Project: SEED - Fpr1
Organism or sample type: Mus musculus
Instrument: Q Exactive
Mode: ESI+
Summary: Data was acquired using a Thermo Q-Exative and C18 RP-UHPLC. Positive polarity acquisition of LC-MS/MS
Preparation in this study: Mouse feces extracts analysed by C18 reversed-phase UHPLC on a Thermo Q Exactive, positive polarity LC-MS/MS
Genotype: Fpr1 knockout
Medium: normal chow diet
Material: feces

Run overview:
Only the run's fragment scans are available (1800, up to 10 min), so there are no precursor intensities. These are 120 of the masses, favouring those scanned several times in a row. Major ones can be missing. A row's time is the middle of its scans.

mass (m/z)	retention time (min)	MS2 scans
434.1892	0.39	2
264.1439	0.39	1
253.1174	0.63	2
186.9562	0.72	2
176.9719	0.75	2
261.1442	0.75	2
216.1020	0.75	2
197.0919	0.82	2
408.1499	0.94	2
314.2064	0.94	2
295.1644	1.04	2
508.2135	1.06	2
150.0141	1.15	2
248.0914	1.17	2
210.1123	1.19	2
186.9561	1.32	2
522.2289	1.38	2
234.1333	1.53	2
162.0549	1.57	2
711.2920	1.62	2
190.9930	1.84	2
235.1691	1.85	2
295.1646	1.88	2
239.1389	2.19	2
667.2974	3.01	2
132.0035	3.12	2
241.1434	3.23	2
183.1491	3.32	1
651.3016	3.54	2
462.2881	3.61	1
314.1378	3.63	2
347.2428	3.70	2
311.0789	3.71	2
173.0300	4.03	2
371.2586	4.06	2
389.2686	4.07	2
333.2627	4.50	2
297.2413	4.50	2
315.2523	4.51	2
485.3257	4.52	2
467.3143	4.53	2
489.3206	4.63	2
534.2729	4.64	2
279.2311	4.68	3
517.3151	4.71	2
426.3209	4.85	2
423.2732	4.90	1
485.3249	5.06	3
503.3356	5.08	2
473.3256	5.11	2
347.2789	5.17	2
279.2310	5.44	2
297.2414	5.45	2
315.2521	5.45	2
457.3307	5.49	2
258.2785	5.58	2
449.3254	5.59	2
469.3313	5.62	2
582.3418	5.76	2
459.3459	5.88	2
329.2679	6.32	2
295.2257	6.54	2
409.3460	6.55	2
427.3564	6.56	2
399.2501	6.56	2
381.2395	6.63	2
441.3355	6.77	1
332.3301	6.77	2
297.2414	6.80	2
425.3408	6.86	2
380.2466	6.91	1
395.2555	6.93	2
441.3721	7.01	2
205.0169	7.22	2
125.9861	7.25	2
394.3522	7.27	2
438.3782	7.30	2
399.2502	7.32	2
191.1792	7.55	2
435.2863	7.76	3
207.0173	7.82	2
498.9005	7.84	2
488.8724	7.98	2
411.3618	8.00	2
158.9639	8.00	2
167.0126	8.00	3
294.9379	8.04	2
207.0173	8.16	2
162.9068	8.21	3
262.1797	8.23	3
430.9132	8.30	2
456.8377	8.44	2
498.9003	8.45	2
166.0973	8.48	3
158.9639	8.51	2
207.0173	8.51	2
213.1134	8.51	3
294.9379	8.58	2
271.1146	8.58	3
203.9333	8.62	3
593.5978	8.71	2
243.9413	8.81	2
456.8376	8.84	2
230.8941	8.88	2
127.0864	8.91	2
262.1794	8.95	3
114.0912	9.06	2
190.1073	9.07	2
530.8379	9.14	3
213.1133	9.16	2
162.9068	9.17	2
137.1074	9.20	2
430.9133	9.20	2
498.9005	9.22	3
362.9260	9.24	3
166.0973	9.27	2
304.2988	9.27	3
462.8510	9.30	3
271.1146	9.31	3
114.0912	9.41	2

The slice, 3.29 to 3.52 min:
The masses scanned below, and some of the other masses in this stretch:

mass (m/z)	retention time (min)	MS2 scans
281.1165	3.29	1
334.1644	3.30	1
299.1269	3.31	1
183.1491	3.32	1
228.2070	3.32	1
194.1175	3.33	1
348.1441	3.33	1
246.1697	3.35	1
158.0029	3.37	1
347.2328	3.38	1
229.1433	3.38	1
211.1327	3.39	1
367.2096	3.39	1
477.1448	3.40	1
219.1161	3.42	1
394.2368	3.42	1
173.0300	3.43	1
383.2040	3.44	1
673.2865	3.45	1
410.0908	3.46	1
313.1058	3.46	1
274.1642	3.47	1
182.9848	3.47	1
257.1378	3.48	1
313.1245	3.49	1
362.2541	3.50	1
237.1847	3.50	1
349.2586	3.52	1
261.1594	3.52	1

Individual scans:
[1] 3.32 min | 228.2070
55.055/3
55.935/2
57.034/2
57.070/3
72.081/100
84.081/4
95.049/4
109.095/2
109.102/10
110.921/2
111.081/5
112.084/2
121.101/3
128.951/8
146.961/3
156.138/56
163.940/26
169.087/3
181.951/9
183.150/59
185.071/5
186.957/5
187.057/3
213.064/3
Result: Tentative composition C12H26N3O+.
Annotated peaks: 183.150: C10H19N2O+ (C2H7N lost); 156.138: C9H18NO+ (C3H8N2 lost); 111.081: C7H11O+; 109.102: C8H13+; 72.081: C4H10N+

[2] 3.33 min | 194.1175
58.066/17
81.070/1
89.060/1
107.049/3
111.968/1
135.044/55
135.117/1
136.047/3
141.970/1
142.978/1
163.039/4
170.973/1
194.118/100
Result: Tentatively (4-carboxyphenyl)methyl-trimethylazanium, C[N+](C)(C)Cc1ccc(C(=O)O)cc1 (C11H16NO2, [M]+).
Ranked candidates for C11H16NO2 [M]+: (4-carboxyphenyl)methyl-trimethylazanium, C[N+](C)(C)Cc1ccc(C(=O)O)cc1 (0.57); (3-carboxyphenyl)methyl-trimethylazanium, C[N+](C)(C)Cc1cccc(C(=O)O)c1 (0.06); something else (0.37)
Annotated peaks: 194.118: C11H16NO2+ (precursor); 135.044: C8H7O2+ (C3H9N lost); 107.049: C7H7O+ (C4H9NO lost); 58.066: C3H8N+

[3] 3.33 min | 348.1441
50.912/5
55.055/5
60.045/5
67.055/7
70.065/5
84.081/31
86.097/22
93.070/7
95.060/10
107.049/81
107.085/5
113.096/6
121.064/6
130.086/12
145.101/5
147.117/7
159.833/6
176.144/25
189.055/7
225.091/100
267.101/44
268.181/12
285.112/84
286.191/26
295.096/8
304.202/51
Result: Tentative composition C18H22NO6+.
Annotated peaks: 295.096: C18H15O4+ (2 H2O + NH3 lost); 285.112: C17H17O4+ (CH5NO2 lost); 267.101: C17H15O3+; 225.091: C15H13O2+; 189.055: C11H9O3+; 176.144: C12H18N+; 147.117: C11H15+; 145.101: C11H13+; 121.064: C8H9O+; 113.096: C7H13O+; 107.085: C8H11+; 107.049: C7H7O+; 93.070: C7H9+; 67.055: C5H7+; 55.055: C4H7+

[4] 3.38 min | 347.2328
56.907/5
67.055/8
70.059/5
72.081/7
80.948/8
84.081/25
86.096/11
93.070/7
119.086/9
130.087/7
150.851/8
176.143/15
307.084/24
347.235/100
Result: Tentative composition C20H31N2O3+.
Annotated peaks: 347.235: C20H31N2O3+ (precursor); 176.143: C12H18N+; 130.087: C6H12NO2+; 119.086: C9H11+; 93.070: C7H9+; 86.096: C5H12N+; 84.081: C5H10N+; 72.081: C4H10N+; 67.055: C5H7+

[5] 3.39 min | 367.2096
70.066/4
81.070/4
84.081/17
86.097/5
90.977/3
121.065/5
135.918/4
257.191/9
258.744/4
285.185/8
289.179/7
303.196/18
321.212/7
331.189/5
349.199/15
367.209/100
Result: Mass differences fit H2O to 349.199, 2 H2O to 331.189. By mass alone: 86.097 C5H12N+, 84.081 C5H10N+, 81.070 C6H9+, 70.066 C4H8N+. Often a marker: 86.097 (leucine or isoleucine immonium), 84.081 (lysine or pipecolate immonium), 70.066 (proline immonium); isomers are possible.

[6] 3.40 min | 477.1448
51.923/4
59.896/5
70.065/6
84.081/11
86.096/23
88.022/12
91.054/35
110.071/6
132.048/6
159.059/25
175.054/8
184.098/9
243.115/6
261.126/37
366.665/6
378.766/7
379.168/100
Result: Ion C19H30N2O8PS+, likely [M+H]+ of C19H29N2O8PS; structure open.
Ranked candidates for C19H29N2O8PS [M+H]+: CC(C)(COP(=O)(O)O)C(O)C(=O)NCCC(=O)NCCSC(=O)Cc1ccccc1 (in silico) (0.22); something else (0.78)
Annotated peaks: 379.168: C19H27N2O4S+ (H3PO4 lost); 243.115: C12H20O3P+; 184.098: C9H14NO3+; 159.059: C6H11N2OS+; 132.048: C5H10NOS+; 91.054: C7H7+; 88.022: C3H6NS+; 86.096: C5H12N+; 84.081: C5H10N+; 70.065: C4H8N+

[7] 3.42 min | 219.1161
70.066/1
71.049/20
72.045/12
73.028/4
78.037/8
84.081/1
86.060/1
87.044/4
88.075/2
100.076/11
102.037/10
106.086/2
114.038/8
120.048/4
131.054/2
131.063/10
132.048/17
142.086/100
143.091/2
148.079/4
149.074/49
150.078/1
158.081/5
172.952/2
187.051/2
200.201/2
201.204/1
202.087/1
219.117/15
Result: Ion C9H19N2O2S+, likely [M+H]+ of C9H18N2O2S; structure open. Class: Carboxylic acids and derivatives.
Ranked candidates for C9H18N2O2S [M+H]+: CC(C)C(=O)NCCC(=O)NCCS (in silico) (0.16); N-[3-oxo-3-(2-sulfanylethylamino)propyl]butanamide, CCCC(=O)NCCC(=O)NCCS (0.08); something else (0.76)
Annotated peaks: 219.117: C9H19N2O2S+ (precursor); 149.074: C5H13N2OS+ (C4H6O lost); 142.086: C7H12NO2+ (C2H7NS lost); 132.048: C5H10NOS+ (C4H9NO lost); 131.063: C5H11N2S+ (C4H8O2 lost); 120.048: C4H10NOS+ (C5H9NO lost); 114.038: C5H8NS+; 102.037: C4H8NS+; 100.076: C5H10NO+; 78.037: C2H8NS+; 72.045: C3H6NO+; 71.049: C4H7O+

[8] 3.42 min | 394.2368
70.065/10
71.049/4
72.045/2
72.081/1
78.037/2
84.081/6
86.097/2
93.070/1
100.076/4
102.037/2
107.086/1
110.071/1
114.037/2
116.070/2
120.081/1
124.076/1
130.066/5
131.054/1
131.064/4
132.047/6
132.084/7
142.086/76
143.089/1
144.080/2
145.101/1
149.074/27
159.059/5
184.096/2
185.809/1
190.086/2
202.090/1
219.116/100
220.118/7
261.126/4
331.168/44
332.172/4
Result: Tentative formulas, best first: C25H32NO3+, score 0.59; C17H36N3O5S+, score 0.15. If right, neutral C25H31NO3, [M+H]+. Assuming C25H32NO3+: assigned ions: 331.168 C23H23O2+, 219.116 C17H15+, 142.086 C7H12NO2+, 130.066 C9H8N+, 100.076 C5H10NO+, 84.081 C5H10N+, 71.049 C4H7O+, 70.065 C4H8N+.

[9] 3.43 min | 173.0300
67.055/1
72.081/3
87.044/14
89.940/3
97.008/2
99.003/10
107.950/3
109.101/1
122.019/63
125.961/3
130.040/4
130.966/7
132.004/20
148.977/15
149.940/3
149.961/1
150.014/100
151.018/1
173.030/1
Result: Reads as inorganic or metal-containing ion. A better scan would help confirm this.

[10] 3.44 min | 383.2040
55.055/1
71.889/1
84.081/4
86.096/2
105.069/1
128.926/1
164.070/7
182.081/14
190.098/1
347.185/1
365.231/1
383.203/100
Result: By mass alone: 105.069 C8H9+, 86.096 C5H12N+, 84.081 C5H10N+, 55.055 C4H7+. Often a marker: 84.081 (lysine or pipecolate immonium); isomers are possible.

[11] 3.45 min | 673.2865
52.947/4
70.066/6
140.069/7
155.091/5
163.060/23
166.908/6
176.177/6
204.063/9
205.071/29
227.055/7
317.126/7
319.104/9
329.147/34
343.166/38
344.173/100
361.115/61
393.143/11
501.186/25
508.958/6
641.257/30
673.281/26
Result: Ion C34H42N4NaO9+, likely [M+Na]+ of C34H42N4O9; structure open. Another ion of the same compound would help confirm this.
Annotated peaks: 673.281: C34H42N4NaO9+ (precursor); 641.257: C33H38N4NaO8+ (CH4O lost); 344.173: C20H23N3NaO+; 204.063: C9H11NNaO3+; 176.177: C8H22N3O+; 155.091: C4H12N4NaO+; 70.066: C4H8N+

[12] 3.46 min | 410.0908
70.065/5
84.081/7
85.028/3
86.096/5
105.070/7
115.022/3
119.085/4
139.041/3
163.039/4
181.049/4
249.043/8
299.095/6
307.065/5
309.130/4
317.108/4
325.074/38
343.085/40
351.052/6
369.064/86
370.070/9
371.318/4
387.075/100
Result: By mass alone: 105.070 C8H9+, 84.081 C5H10N+.

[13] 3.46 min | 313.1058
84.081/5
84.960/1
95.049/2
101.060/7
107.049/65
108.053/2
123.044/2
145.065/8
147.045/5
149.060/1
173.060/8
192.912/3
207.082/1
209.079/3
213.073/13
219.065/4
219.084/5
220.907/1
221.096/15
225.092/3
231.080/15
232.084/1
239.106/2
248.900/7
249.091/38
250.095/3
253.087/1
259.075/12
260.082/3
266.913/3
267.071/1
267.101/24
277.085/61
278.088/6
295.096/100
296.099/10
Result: Ion formula C18H17O5+; adduct and structure open.
Annotated peaks: 295.096: C18H15O4+ (H2O lost); 277.085: C18H13O3+ (2 H2O lost); 267.101: C17H15O3+ (CH2O2 lost); 259.075: C18H11O2+ (3 H2O lost); 249.091: C17H13O2+ (CH2O2 + H2O lost); 231.080: C17H11O+; 221.096: C16H13O+ (C2H4O4 lost); 173.060: C11H9O2+; 147.045: C9H7O2+; 145.065: C10H9O+; 107.049: C7H7O+; 101.060: C5H9O2+

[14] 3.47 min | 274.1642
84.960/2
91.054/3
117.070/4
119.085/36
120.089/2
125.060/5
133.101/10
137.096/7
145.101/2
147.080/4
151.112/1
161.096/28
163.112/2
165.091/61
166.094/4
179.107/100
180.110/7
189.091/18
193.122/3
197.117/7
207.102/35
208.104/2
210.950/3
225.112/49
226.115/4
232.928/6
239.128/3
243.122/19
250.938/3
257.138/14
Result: Ion formula C13H24NO5+; adduct and structure open.
Annotated peaks: 257.138: C13H21O5+ (NH3 lost); 243.122: C12H19O5+ (CH5N lost); 225.112: C12H17O4+; 207.102: C12H15O3+; 197.117: C11H17O3+ (C2H7NO2 lost); 189.091: C12H13O2+; 179.107: C11H15O2+; 165.091: C10H13O2+; 161.096: C11H13O+; 137.096: C9H13O+; 133.101: C10H13+; 125.060: C7H9O2+; 119.085: C9H11+

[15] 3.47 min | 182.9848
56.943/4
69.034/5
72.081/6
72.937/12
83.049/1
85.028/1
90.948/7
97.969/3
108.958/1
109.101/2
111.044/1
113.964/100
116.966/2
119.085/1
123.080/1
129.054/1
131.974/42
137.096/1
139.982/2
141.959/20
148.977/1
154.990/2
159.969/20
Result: Reads as inorganic or metal-containing ion.

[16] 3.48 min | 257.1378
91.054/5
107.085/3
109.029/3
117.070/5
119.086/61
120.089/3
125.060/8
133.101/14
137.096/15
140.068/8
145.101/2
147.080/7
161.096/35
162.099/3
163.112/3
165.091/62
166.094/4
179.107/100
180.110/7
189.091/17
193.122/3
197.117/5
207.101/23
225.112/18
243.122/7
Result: Ion C13H21O5+, likely [M+H]+ of C13H20O5; structure open.
Annotated peaks: 243.122: C12H19O5+ (CH2 lost); 225.112: C12H17O4+ (CH4O lost); 207.101: C12H15O3+; 197.117: C11H17O3+ (C2H4O2 lost); 189.091: C12H13O2+; 179.107: C11H15O2+ (C2H6O3 lost); 165.091: C10H13O2+ (C3H8O3 lost); 161.096: C11H13O+; 147.080: C10H11O+; 137.096: C9H13O+; 133.101: C10H13+; 125.060: C7H9O2+; 119.086: C9H11+; 117.070: C9H9+; 91.054: C7H7+

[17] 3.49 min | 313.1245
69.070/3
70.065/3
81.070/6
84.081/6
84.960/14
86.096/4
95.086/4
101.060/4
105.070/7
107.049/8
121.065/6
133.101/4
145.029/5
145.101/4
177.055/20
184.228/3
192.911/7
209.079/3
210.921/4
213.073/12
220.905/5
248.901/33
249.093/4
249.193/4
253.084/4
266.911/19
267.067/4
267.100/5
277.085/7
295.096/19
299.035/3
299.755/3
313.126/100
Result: By mass alone: 145.101 C11H13+, 133.101 C10H13+, 105.070 C8H9+, 101.060 C5H9O2+, 95.086 C7H11+, 86.096 C5H12N+, 84.081 C5H10N+, 81.070 C6H9+, 70.065 C4H8N+, 69.070 C5H9+. Often a marker: 84.081 (lysine or pipecolate immonium); isomers are possible.

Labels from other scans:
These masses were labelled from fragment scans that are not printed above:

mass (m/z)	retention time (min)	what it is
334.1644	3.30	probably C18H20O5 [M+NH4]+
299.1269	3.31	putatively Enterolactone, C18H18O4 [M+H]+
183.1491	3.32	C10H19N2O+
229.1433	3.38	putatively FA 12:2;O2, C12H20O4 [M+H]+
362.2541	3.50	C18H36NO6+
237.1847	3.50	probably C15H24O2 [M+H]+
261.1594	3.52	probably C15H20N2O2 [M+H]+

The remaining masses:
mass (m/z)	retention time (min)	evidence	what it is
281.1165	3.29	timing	probably [M+H-H2O]+ of the molecule that gives 299.1269 (putatively Enterolactone)
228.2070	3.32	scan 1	tentatively C12H26N3O+
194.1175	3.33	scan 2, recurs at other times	tentatively (4-carboxyphenyl)methyl-trimethylazanium, C11H16NO2 [M]+, usually a lab contaminant (perhaps background, or a peak's tail)
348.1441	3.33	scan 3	tentatively C18H22NO6+
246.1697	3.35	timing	probably [M+NH4]+ of the molecule that gives 229.1433 (putatively FA 12:2;O2)
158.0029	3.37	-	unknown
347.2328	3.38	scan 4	tentatively C20H31N2O3+
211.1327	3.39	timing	probably [M+H-H2O]+ of the molecule that gives 229.1433 (putatively FA 12:2;O2)
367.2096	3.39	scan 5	unknown
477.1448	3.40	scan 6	probably C19H29N2O8PS [M+H]+
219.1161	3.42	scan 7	probably C9H18N2O2S [M+H]+
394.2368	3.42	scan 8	unknown
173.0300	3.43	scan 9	probably an inorganic or metal-containing ion
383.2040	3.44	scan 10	unknown
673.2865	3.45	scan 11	probably C34H42N4O9 [M+Na]+
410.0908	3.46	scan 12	unknown
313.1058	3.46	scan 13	C18H17O5+
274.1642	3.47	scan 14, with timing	probably [M+NH4]+ of the molecule that gives 257.1378 (C13H20O5)
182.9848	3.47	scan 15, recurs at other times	probably an inorganic or metal-containing ion (perhaps background, or a peak's tail)
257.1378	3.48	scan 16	probably C13H20O5 [M+H]+
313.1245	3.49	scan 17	unknown
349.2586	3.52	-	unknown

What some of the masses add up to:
- At 3.31 min, 2 masses probably come from one molecule, putatively Enterolactone (C18H18O4): 299.1269 [M+H]+ and 281.1165 [M+H-H2O]+.
- At 3.38 min, 3 masses probably come from one molecule, putatively FA 12:2;O2 (C12H20O4): 229.1433 [M+H]+, 246.1697 [M+NH4]+ and 211.1327 [M+H-H2O]+.
- At 3.48 min, 2 masses probably come from one molecule, C13H20O5: 257.1378 [M+H]+ and 274.1642 [M+NH4]+.